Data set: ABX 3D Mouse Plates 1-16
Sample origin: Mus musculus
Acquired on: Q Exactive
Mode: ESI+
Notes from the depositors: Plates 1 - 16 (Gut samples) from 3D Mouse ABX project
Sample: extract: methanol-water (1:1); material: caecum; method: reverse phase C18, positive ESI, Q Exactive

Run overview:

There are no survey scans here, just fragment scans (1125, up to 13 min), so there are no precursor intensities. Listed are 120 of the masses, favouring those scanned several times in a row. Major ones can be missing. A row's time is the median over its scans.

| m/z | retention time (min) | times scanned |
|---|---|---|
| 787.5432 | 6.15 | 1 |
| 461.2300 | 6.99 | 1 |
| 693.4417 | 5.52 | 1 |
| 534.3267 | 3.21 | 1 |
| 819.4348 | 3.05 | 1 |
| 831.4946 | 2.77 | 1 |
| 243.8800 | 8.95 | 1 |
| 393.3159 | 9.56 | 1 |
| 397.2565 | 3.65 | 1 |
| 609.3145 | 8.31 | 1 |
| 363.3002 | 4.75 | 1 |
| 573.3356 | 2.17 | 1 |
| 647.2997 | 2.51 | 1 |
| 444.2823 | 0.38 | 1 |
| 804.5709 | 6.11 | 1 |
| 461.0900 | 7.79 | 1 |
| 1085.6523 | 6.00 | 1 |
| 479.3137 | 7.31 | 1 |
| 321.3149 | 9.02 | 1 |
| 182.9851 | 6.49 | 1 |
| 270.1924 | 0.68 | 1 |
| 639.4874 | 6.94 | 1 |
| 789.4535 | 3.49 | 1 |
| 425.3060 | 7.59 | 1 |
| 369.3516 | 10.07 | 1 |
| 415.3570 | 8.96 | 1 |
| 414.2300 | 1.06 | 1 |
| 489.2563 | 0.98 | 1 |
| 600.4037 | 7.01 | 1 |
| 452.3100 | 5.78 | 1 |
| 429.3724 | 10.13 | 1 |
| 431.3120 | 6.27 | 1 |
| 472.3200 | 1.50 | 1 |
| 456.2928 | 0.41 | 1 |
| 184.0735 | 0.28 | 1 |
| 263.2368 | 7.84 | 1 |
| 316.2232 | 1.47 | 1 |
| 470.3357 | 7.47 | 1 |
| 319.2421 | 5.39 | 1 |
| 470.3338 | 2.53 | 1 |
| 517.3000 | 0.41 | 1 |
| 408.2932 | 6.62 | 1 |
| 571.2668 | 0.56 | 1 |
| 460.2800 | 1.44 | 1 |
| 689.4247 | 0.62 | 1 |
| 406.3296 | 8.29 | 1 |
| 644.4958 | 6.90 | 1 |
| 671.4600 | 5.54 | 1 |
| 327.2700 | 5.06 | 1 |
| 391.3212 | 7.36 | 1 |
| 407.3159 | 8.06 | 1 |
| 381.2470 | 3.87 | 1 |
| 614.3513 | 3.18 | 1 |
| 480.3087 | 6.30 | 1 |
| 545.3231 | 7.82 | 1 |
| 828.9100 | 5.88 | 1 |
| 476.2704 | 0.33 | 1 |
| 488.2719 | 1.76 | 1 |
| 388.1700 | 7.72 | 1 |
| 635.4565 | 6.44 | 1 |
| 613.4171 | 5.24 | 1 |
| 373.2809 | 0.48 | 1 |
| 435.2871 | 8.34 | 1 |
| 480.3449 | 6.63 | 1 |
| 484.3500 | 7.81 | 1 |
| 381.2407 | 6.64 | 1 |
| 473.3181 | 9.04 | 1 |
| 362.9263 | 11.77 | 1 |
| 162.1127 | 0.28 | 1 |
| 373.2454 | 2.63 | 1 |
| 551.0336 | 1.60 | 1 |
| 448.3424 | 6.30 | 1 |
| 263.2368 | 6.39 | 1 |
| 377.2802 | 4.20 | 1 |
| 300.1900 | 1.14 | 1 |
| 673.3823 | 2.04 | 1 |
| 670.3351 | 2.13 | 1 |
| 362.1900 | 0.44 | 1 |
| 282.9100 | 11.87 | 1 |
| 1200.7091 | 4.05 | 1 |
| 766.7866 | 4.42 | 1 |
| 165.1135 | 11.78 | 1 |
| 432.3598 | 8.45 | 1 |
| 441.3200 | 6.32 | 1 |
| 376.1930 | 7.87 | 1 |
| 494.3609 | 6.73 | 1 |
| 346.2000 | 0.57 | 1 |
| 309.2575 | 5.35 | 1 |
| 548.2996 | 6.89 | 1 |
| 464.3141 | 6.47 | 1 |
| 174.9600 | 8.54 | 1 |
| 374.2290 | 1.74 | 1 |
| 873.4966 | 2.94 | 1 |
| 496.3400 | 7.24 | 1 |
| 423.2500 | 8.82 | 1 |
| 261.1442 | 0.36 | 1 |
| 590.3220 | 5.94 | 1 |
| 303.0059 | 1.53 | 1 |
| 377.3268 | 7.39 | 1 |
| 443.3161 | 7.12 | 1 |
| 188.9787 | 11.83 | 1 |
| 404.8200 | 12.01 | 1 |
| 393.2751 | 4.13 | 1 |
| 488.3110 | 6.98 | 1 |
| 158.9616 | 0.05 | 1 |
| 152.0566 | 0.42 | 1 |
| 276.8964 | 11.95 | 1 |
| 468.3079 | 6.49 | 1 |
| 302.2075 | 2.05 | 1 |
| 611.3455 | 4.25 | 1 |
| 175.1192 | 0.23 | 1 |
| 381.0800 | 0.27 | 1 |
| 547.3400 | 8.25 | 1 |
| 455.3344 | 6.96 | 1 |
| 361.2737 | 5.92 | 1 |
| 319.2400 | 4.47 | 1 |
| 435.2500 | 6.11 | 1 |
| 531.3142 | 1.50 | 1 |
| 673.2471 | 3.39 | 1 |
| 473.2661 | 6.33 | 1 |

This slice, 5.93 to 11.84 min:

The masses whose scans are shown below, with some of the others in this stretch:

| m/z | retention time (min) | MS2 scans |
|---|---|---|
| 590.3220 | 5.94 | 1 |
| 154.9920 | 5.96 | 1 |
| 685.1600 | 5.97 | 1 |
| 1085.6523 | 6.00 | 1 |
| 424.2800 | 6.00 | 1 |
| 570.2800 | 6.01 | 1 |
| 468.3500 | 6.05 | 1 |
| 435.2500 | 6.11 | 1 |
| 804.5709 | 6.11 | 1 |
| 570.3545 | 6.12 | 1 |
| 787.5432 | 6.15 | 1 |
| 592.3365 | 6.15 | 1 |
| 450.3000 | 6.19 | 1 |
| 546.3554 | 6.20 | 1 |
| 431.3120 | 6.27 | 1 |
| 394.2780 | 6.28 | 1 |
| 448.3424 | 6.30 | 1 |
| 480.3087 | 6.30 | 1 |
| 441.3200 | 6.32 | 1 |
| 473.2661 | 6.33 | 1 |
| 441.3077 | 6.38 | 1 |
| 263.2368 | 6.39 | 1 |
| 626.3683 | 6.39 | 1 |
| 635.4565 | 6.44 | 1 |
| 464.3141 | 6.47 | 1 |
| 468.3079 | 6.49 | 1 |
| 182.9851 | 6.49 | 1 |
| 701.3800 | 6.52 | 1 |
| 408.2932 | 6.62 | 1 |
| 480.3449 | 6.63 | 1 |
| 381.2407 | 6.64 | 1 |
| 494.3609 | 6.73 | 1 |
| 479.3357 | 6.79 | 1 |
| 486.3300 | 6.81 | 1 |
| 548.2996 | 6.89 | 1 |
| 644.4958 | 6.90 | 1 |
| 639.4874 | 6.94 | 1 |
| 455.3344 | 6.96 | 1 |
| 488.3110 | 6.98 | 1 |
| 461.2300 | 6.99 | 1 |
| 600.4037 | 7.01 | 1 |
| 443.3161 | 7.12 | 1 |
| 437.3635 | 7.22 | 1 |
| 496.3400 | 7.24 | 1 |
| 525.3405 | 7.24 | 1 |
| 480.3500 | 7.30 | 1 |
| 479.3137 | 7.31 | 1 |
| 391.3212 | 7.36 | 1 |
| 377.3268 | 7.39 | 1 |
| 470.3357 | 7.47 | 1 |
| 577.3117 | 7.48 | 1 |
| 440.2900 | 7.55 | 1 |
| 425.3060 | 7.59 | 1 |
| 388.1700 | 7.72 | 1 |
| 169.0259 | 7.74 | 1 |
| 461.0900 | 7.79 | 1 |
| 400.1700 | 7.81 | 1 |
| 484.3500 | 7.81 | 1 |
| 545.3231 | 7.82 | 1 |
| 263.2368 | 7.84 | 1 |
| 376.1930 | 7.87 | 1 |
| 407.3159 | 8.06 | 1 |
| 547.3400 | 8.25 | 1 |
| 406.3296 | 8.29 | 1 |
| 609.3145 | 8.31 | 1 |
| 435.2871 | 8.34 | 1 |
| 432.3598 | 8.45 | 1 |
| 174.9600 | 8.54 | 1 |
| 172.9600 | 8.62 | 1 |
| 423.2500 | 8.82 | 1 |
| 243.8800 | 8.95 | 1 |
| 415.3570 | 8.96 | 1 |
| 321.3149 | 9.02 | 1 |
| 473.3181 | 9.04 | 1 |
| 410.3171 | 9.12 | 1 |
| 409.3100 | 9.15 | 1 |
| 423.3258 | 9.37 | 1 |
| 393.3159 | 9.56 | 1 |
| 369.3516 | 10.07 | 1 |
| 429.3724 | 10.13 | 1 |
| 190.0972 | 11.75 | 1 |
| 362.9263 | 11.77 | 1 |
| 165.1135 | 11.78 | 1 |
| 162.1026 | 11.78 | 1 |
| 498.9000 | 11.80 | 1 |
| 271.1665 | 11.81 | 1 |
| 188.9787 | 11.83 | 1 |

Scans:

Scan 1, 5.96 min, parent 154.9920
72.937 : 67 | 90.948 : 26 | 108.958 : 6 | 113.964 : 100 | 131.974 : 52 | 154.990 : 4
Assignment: Reads as inorganic or metal-containing ion.

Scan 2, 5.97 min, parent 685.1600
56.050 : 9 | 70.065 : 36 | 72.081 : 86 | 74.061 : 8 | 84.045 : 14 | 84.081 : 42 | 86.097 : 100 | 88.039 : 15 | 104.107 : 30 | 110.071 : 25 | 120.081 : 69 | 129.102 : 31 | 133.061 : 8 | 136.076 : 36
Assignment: Candidate ion formulas, none certain: C23H34N4O18P+ 0.11. Low-mass fragments fit 136.076 C8H10NO+, 129.102 C6H13N2O+, 120.081 C8H10N+, 110.071 C5H8N3+, 104.107 C5H14NO+, 88.039 C3H6NO2+, 86.097 C5H12N+, 84.081 C5H10N+, 84.045 C4H6NO+, 74.061 C3H8NO+, 72.081 C4H10N+, 70.065 C4H8N+, 56.050 C3H6N+.

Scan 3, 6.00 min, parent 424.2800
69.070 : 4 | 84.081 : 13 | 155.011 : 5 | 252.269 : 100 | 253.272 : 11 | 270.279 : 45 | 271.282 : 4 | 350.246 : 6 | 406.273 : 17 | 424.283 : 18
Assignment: Likely formula C20H42NO6P ([M+H]+, ion C20H43NO6P+).
Fragment ions:
  m/z 424.283 C20H43NO6P+ precursor
  m/z 406.273 C20H41NO5P+
  m/z 350.246 C17H37NO4P+
  m/z 270.279 C17H36NO+
  m/z 252.269 C17H34N+
  m/z 155.011 C3H8O5P+
  m/z 84.081 C5H10N+
  m/z 69.070 C5H9+

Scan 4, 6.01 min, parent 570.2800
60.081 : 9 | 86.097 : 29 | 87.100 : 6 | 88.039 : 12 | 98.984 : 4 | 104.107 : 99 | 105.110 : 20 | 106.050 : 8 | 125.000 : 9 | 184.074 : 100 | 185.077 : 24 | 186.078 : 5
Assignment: A weak lead: LPS 22:6, C28H44NO9P, [M+H]+.
Fragment ions:
  m/z 184.074 C5H15NO4P+
  m/z 125.000 C2H6O4P+
  m/z 106.050 C3H8NO3+
  m/z 104.107 C5H14NO+
  m/z 98.984 H4O4P+
  m/z 88.039 C3H6NO2+
  m/z 86.097 C5H12N+
  m/z 60.081 C3H10N+

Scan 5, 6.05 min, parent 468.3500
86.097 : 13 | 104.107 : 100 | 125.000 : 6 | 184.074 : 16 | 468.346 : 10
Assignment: Low-mass fragments fit 104.107 C5H14NO+, 86.097 C5H12N+.

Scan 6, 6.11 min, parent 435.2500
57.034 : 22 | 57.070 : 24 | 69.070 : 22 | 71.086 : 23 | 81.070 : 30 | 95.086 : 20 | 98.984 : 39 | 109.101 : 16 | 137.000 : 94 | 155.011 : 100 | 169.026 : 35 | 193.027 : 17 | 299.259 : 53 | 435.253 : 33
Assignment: A weak lead: LPG 15:0, C21H43O9P, [M+H-2H2O]+.
Fragment ions:
  m/z 435.253 C21H40O7P+ precursor
  m/z 299.259 C18H35O3+
  m/z 193.027 C6H10O5P+
  m/z 169.026 C4H10O5P+
  m/z 155.011 C3H8O5P+
  m/z 137.000 C3H6O4P+
  m/z 109.101 C8H13+
  m/z 98.984 H4O4P+
  m/z 95.086 C7H11+
  m/z 81.070 C6H9+
  m/z 71.086 C5H11+
  m/z 69.070 C5H9+
  m/z 57.070 C4H9+
  m/z 57.034 C3H5O+

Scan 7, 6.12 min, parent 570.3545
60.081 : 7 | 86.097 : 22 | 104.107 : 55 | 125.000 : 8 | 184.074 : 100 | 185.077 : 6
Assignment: Composition C30H53NO7P+; not identified further.
Fragment ions:
  m/z 184.074 C5H15NO4P+
  m/z 125.000 C2H6O4P+
  m/z 104.107 C5H14NO+
  m/z 86.097 C5H12N+
  m/z 60.081 C3H10N+

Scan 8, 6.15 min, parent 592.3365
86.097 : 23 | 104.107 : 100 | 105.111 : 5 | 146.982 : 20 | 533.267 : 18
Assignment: Likely the lipid LPC 22:5 (C30H52NO7P, [M+Na]+).
Fragment ions:
  m/z 146.982 C2H5NaO4P+
  m/z 104.107 C5H14NO+
  m/z 86.097 C5H12N+

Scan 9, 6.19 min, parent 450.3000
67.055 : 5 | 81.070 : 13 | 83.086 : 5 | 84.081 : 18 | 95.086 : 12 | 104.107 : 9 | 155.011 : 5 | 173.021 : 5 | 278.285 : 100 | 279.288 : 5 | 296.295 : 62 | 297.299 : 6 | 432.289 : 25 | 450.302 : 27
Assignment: Composition C22H45NO6P+; not identified further.
Fragment ions:
  m/z 450.302 C22H45NO6P+ precursor
  m/z 432.289 C22H43NO5P+
  m/z 296.295 C19H38NO+
  m/z 278.285 C19H36N+
  m/z 173.021 C3H10O6P+
  m/z 155.011 C3H8O5P+
  m/z 104.107 C5H14NO+
  m/z 95.086 C7H11+
  m/z 84.081 C5H10N+
  m/z 83.086 C6H11+
  m/z 81.070 C6H9+
  m/z 67.055 C5H7+

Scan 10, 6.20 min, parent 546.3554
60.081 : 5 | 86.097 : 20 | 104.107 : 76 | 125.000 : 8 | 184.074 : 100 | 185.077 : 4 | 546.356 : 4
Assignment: Fragments are those of a lysophosphatidylcholine. Mass fits LPC 20:3, C28H52NO7P, as [M+H]+.
Fragment ions:
  m/z 546.356 C28H53NO7P+ precursor
  m/z 184.074 C5H15NO4P+
  m/z 125.000 C2H6O4P+
  m/z 104.107 C5H14NO+
  m/z 86.097 C5H12N+
  m/z 60.081 C3H10N+

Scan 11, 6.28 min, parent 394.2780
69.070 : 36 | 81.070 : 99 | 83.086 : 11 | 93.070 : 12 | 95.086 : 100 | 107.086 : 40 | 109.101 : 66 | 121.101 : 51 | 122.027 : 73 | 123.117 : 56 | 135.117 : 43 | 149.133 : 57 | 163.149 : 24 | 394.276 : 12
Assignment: [M+H]+ of C23H39NO2S; best candidate, uncertain: S-geranylgeranyl-cysteine, CC(C)=CCCC(C)=CCCC(C)=CCCC(C)=CCSCC(N)C(=O)O.
Fragment ions:
  m/z 394.276 C23H40NO2S+ precursor
  m/z 163.149 C12H19+
  m/z 149.133 C11H17+
  m/z 135.117 C10H15+
  m/z 123.117 C9H15+
  m/z 122.027 C3H8NO2S+
  m/z 121.101 C9H13+
  m/z 109.101 C8H13+
  m/z 107.086 C8H11+
  m/z 95.086 C7H11+
  m/z 93.070 C7H9+
  m/z 83.086 C6H11+
  m/z 81.070 C6H9+
  m/z 69.070 C5H9+
Structure candidates for C23H39NO2S [M+H]+, most likely first:
  0.57 S-geranylgeranyl-cysteine, CC(C)=CCCC(C)=CCCC(C)=CCCC(C)=CCSCC(N)C(=O)O
  0.06 CC(C)=CCCC(C)=CCC(C=C(C)CCC=C(C)C)SCC(N)C(=O)O
  0.05 CC(C)=CCCC(C)=CCCC(C)=CCCC(C)=CCNC(CS)C(=O)O
  0.03 CC(C)=CCCC(C)=CCCC(C)=CCCC(C)=CCOC(=O)C(N)CS
  0.29 other

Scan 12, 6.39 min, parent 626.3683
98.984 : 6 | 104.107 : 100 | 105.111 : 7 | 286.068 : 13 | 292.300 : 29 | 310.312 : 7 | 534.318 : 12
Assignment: Candidate ion formulas, none certain: C36H52NO8+ 0.56. Under C36H52NO8+: assigned product ions: 310.312 C20H40NO+, 292.300 C20H38N+, 104.107 C5H14NO+.

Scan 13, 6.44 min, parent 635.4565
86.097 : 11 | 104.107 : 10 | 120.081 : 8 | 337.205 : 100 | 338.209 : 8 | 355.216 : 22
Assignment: Low-mass fragments fit 120.081 C8H10N+, 104.107 C5H14NO+, 86.097 C5H12N+.

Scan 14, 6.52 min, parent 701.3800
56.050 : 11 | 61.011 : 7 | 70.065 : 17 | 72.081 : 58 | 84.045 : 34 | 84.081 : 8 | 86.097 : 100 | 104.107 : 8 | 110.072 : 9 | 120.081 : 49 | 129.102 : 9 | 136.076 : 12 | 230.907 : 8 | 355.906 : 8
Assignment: Candidate ion formulas, none certain: C41H53N2O8+ 0.09. Low-mass fragments fit 136.076 C8H10NO+, 129.102 C6H13N2O+, 120.081 C8H10N+, 104.107 C5H14NO+, 86.097 C5H12N+, 84.081 C5H10N+, 84.045 C4H6NO+, 72.081 C4H10N+, 70.065 C4H8N+, 56.050 C3H6N+.

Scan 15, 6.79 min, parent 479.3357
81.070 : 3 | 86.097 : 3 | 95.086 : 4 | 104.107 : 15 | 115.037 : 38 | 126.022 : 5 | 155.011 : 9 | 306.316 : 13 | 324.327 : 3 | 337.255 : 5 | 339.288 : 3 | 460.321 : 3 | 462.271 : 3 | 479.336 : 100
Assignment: Best ion formula, uncertain: C28H47O6+. This spectrum alone may not be enough to confirm it.

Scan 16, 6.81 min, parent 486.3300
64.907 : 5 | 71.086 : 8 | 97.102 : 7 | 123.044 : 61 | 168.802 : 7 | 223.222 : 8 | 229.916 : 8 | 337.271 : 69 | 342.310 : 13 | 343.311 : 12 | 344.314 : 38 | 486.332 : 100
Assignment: Low-mass fragments fit 123.044 C7H7O2+, 97.102 C7H13+, 71.086 C5H11+.

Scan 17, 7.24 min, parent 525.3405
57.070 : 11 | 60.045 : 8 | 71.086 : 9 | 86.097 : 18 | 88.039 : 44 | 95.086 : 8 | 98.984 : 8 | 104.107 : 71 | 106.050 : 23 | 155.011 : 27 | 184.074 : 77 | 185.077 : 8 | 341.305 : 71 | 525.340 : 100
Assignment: Low-mass fragments fit 106.050 C3H8NO3+, 104.107 C5H14NO+, 95.086 C7H11+, 88.039 C3H6NO2+, 86.097 C5H12N+, 71.086 C5H11+, 60.045 C2H6NO+, 57.070 C4H9+.

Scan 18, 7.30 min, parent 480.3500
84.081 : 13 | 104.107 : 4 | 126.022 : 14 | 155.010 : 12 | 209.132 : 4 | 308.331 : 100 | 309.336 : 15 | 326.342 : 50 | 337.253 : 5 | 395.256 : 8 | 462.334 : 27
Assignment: Best ion formula, uncertain: C28H50NO3S+.
Fragment ions:
  m/z 326.342 C21H44NO+
  m/z 308.331 C21H42N+
  m/z 209.132 C16H17+
  m/z 126.022 C2H8NO3S+
  m/z 104.107 C5H14NO+
  m/z 84.081 C5H10N+

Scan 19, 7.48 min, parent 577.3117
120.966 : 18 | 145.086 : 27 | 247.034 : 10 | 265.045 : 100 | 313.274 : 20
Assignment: Best ion formula, uncertain: C26H51NaO10P+.
Fragment ions:
  m/z 313.274 C19H37O3+
  m/z 265.045 C7H15NaO7P+
  m/z 247.034 C7H13NaO6P+
  m/z 145.086 C7H13O3+

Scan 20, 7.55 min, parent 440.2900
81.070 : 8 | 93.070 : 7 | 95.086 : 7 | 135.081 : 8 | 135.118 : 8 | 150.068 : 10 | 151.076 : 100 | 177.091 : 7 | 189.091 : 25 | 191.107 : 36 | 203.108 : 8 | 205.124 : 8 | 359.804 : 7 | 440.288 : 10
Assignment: Candidate ion formulas, none certain: C26H38N3O3+ 0.11. Low-mass fragments fit 135.118 C10H15+, 135.081 C9H11O+, 95.086 C7H11+, 93.070 C7H9+, 81.070 C6H9+.

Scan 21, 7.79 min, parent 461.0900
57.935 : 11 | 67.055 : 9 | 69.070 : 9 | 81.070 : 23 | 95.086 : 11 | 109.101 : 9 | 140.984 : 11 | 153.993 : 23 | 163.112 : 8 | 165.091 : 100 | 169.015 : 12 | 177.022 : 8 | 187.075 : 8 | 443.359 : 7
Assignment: Low-mass fragments fit 163.112 C11H15O+, 109.101 C8H13+, 95.086 C7H11+, 81.070 C6H9+, 69.070 C5H9+, 67.055 C5H7+.

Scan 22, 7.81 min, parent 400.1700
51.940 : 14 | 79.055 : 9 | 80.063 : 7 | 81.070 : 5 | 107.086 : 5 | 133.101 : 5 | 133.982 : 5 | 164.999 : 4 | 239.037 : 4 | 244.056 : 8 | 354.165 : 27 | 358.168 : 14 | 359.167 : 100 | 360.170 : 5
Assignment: Candidate ion formulas, none certain: C21H26N3O3S+ 0.27. Precursor loses CH2O2 to 354.165. Low-mass fragments fit 81.070 C6H9+, 79.055 C6H7+.

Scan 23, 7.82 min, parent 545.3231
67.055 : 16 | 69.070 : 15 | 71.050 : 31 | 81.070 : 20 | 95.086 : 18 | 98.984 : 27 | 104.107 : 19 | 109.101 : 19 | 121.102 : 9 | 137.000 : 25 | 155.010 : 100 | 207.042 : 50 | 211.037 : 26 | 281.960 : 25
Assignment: Low-mass fragments fit 121.102 C9H13+, 109.101 C8H13+, 104.107 C5H14NO+, 95.086 C7H11+, 81.070 C6H9+, 71.050 C4H7O+, 69.070 C5H9+, 67.055 C5H7+.

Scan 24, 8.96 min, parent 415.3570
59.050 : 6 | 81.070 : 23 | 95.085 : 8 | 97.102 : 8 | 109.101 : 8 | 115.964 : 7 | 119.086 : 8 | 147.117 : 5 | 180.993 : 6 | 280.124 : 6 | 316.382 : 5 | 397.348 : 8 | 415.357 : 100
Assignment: Composition C28H47O2+; not identified further.
Fragment ions:
  m/z 415.357 C28H47O2+ precursor
  m/z 397.348 C28H45O+
  m/z 147.117 C11H15+
  m/z 119.086 C9H11+
  m/z 109.101 C8H13+
  m/z 97.102 C7H13+
  m/z 95.085 C7H11+
  m/z 81.070 C6H9+
  m/z 59.050 C3H7O+
Structure candidates for C28H46O2 [M+H]+, most likely first:
  0.23 CC(CCC(C)C(C)(C)O)C1CCC2C3=CC=C4CC(O)CCC4(C)C3CCC21C
  0.06 7-Ketocampesterol, CC(C)C(C)CCC(C)C1CCC2C3C(=O)C=C4CC(O)CCC4(C)C3CCC12C
  0.03 CC(C)C(C)C(=O)CC(C)C1CCC2C3CC=C4CC(O)CCC4(C)C3CCC12C
  0.68 other

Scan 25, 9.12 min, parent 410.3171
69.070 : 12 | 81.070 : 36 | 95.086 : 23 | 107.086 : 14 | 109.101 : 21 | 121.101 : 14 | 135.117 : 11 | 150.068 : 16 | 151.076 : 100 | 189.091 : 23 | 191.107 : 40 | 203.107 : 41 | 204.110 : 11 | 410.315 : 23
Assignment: The ion is best explained as C28H42O2+.
Fragment ions:
  m/z 410.315 C28H42O2+ precursor
  m/z 203.107 C13H15O2+
  m/z 191.107 C12H15O2+
  m/z 189.091 C12H13O2+
  m/z 151.076 C9H11O2+
  m/z 150.068 C9H10O2+•
  m/z 135.117 C10H15+
  m/z 121.101 C9H13+
  m/z 109.101 C8H13+
  m/z 107.086 C8H11+
  m/z 95.086 C7H11+
  m/z 81.070 C6H9+
  m/z 69.070 C5H9+

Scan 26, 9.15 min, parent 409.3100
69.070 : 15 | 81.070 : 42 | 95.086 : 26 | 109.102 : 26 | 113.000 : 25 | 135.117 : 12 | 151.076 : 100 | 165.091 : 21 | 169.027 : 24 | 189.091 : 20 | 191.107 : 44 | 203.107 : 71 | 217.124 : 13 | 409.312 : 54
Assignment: Composition C28H41O2+; not identified further.
Fragment ions:
  m/z 409.312 C28H41O2+ precursor
  m/z 217.124 C14H17O2+
  m/z 203.107 C13H15O2+
  m/z 191.107 C12H15O2+
  m/z 189.091 C12H13O2+
  m/z 165.091 C10H13O2+
  m/z 151.076 C9H11O2+
  m/z 135.117 C10H15+
  m/z 109.102 C8H13+
  m/z 95.086 C7H11+
  m/z 81.070 C6H9+
  m/z 69.070 C5H9+
Structure candidates for C28H42O3 [M+H-H2O]+, most likely first:
  0.11 13'-Hydroxy-gamma-tocotrienol, CC(=CCCC(C)=CCCC(C)=CCCC1(C)CCc2cc(O)c(C)c(C)c2O1)CO
  0.89 other

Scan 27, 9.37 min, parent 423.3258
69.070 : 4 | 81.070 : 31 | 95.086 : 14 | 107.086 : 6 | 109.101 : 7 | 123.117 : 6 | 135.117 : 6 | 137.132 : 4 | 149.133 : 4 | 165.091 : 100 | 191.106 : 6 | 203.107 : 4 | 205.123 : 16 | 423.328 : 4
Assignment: Composition C29H43O2+; not identified further.
Fragment ions:
  m/z 423.328 C29H43O2+ precursor
  m/z 205.123 C13H17O2+
  m/z 203.107 C13H15O2+
  m/z 191.106 C12H15O2+
  m/z 165.091 C10H13O2+
  m/z 149.133 C11H17+
  m/z 137.132 C10H17+
  m/z 135.117 C10H15+
  m/z 123.117 C9H15+
  m/z 109.101 C8H13+
  m/z 107.086 C8H11+
  m/z 95.086 C7H11+
  m/z 81.070 C6H9+
  m/z 69.070 C5H9+
Structure candidates, most likely first:
  0.22 CC(C)=CCCC(C)=CC=CC(C)=CCCC1(C)CCc2c(C)c(O)c(C)c(C)c2O1 as [M+H]+
  0.21 Vatiquinone, CC(C)=CCCC(C)=CCCC(C)=CCCC(C)(O)CCC1=C(C)C(=O)C(C)=C(C)C1=O as [M+H-H2O]+
  0.57 other

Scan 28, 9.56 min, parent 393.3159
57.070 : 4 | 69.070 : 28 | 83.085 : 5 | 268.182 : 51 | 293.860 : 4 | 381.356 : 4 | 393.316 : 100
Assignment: Composition C28H41O+; not identified further. Likely class: Steroids and steroid derivatives.
Fragment ions:
  m/z 393.316 C28H41O+ precursor
  m/z 268.182 C19H24O+•
  m/z 83.085 C6H11+
  m/z 69.070 C5H9+
  m/z 57.070 C4H9+
Structure candidates for C28H40O [M+H]+, most likely first:
  0.10 CC(C)C(C)C=CC(C)C1CC=C2C3=C(CCC21C)C1(C)CCC(=O)C=C1CC3 (in silico)
  0.90 other

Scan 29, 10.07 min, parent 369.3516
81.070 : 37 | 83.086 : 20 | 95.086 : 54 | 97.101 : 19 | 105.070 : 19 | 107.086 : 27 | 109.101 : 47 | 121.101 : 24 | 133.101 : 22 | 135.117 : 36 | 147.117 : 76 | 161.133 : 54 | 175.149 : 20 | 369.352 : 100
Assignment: Composition C27H45+; not identified further.
Fragment ions:
  m/z 369.352 C27H45+ precursor
  m/z 175.149 C13H19+
  m/z 161.133 C12H17+
  m/z 147.117 C11H15+
  m/z 135.117 C10H15+
  m/z 133.101 C10H13+
  m/z 121.101 C9H13+
  m/z 109.101 C8H13+
  m/z 107.086 C8H11+
  m/z 105.070 C8H9+
  m/z 97.101 C7H13+
  m/z 95.086 C7H11+
  m/z 83.086 C6H11+
  m/z 81.070 C6H9+

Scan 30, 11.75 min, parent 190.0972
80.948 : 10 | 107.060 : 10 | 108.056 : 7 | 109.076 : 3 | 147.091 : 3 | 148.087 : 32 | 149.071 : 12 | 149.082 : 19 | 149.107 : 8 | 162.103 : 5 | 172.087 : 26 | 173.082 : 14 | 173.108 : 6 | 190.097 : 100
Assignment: Composition C10H12N3O+; not identified further.
Fragment ions:
  m/z 190.097 C10H12N3O+ precursor
  m/z 172.087 C10H10N3+
  m/z 162.103 C9H12N3+
  m/z 149.071 C8H9N2O+
  m/z 148.087 C8H10N3+
  m/z 147.091 C9H11N2+
  m/z 109.076 C6H9N2+
  m/z 108.056 C5H6N3+
  m/z 107.060 C6H7N2+

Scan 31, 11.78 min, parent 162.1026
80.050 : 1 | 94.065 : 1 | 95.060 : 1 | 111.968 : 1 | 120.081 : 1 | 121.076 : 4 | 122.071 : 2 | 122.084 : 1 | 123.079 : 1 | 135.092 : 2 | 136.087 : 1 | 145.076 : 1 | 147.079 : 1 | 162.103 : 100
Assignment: Composition C9H12N3+; not identified further.
Fragment ions:
  m/z 162.103 C9H12N3+ precursor
  m/z 147.079 C8H9N3+•
  m/z 145.076 C9H9N2+
  m/z 136.087 C7H10N3+
  m/z 135.092 C8H11N2+
  m/z 123.079 C6H9N3+•
  m/z 122.084 C7H10N2+•
  m/z 122.071 C6H8N3+
  m/z 121.076 C7H9N2+
  m/z 120.081 C8H10N+
  m/z 95.060 C5H7N2+
  m/z 94.065 C6H8N+
  m/z 80.050 C5H6N+

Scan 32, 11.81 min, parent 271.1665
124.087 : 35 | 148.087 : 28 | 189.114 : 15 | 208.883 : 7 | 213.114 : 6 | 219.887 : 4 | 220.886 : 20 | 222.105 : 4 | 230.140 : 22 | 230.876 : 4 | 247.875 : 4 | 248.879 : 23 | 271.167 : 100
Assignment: Composition C14H19N6+; not identified further. This ion alone may not settle the call.
Fragment ions:
  m/z 271.167 C14H19N6+ precursor
  m/z 230.140 C12H16N5+
  m/z 213.114 C12H13N4+
  m/z 189.114 C10H13N4+
  m/z 148.087 C8H10N3+
  m/z 124.087 C6H10N3+

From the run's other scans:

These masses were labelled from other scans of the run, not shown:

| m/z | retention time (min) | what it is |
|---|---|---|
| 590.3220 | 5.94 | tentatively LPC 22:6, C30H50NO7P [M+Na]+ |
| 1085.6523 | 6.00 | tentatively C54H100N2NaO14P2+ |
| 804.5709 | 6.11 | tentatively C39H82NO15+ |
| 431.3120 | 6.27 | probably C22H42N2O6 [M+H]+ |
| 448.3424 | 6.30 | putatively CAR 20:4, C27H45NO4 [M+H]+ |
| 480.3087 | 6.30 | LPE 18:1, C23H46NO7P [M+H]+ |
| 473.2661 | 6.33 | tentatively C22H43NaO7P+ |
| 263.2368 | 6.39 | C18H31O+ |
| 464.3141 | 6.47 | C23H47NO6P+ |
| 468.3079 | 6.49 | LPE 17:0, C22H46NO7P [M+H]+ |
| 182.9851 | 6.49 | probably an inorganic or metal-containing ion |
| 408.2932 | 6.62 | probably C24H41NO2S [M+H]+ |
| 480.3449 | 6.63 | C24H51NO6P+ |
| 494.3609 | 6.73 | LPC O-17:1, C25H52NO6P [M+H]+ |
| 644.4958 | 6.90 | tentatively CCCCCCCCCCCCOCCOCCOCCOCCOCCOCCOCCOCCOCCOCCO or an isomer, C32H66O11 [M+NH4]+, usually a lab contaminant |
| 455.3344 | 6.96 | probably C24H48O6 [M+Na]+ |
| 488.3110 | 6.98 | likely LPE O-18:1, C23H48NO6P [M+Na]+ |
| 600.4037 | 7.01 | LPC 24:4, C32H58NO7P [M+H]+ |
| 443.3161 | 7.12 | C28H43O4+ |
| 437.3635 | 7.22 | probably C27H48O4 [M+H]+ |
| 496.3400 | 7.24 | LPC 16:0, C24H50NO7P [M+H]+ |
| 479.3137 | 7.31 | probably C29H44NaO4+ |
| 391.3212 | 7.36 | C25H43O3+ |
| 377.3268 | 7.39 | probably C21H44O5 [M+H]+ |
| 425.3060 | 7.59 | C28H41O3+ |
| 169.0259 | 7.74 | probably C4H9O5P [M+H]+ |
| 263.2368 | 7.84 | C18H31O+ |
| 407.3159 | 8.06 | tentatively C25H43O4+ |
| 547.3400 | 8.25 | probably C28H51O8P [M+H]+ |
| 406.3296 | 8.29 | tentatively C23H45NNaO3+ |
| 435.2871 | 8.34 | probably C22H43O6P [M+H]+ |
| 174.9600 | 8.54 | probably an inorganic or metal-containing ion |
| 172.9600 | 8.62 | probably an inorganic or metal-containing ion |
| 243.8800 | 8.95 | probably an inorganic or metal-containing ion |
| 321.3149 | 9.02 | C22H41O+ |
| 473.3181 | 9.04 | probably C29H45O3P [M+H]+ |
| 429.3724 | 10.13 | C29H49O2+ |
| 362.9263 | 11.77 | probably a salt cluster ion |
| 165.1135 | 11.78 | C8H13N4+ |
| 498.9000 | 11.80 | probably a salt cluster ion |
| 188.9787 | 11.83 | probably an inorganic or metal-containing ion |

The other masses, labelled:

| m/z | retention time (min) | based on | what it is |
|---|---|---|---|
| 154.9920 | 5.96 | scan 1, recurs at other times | probably an inorganic or metal-containing ion (perhaps background, or a peak's tail) |
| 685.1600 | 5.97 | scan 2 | unknown |
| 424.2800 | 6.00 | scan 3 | probably C20H42NO6P [M+H]+ |
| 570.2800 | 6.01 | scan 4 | tentatively LPS 22:6, C28H44NO9P [M+H]+ |
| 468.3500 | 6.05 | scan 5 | unknown |
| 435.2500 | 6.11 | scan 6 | tentatively LPG 15:0, C21H43O9P [M+H-2H2O]+ |
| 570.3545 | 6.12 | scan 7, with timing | probably [M+H]+ of the molecule that gives 592.3365 (likely LPC 22:5) |
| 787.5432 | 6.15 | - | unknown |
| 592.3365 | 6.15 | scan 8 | likely LPC 22:5, C30H52NO7P [M+Na]+ |
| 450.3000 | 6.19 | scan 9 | C22H45NO6P+ |
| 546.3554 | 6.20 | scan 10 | LPC 20:3, C28H52NO7P [M+H]+ |
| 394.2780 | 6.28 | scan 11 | tentatively S-geranylgeranyl-cysteine, C23H39NO2S [M+H]+ |
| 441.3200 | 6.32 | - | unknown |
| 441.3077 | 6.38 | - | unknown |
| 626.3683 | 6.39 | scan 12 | unknown |
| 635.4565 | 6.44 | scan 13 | unknown |
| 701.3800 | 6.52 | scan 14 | unknown |
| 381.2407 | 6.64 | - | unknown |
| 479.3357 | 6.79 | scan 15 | tentatively C28H47O6+ |
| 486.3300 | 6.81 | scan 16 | unknown |
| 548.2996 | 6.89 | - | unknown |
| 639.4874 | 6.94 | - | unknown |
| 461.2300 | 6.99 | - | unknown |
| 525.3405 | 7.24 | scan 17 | unknown |
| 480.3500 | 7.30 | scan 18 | tentatively C28H50NO3S+ |
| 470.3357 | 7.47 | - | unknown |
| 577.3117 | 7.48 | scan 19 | tentatively C26H51NaO10P+ |
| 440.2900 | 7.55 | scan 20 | unknown |
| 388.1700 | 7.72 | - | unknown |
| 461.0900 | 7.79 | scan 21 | unknown |
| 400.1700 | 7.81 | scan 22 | unknown |
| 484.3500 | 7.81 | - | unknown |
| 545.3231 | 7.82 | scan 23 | unknown |
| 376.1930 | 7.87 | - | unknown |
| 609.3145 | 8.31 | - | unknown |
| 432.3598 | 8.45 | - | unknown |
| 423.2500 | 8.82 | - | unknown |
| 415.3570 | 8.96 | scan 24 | C28H47O2+ |
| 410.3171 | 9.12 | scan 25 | C28H42O2+ |
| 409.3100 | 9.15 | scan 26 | C28H41O2+ |
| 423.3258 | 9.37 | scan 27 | C29H43O2+ |
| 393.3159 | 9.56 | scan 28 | C28H41O+ |
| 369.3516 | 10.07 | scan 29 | C27H45+ |
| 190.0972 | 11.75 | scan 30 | C10H12N3O+ |
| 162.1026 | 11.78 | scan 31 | C9H12N3+ |
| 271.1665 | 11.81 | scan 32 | probably C14H19N6+ |

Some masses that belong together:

- At 6.15 min, 2 masses probably come from one molecule, likely LPC 22:5 (C30H52NO7P): 592.3365 [M+Na]+ and 570.3545 [M+H]+.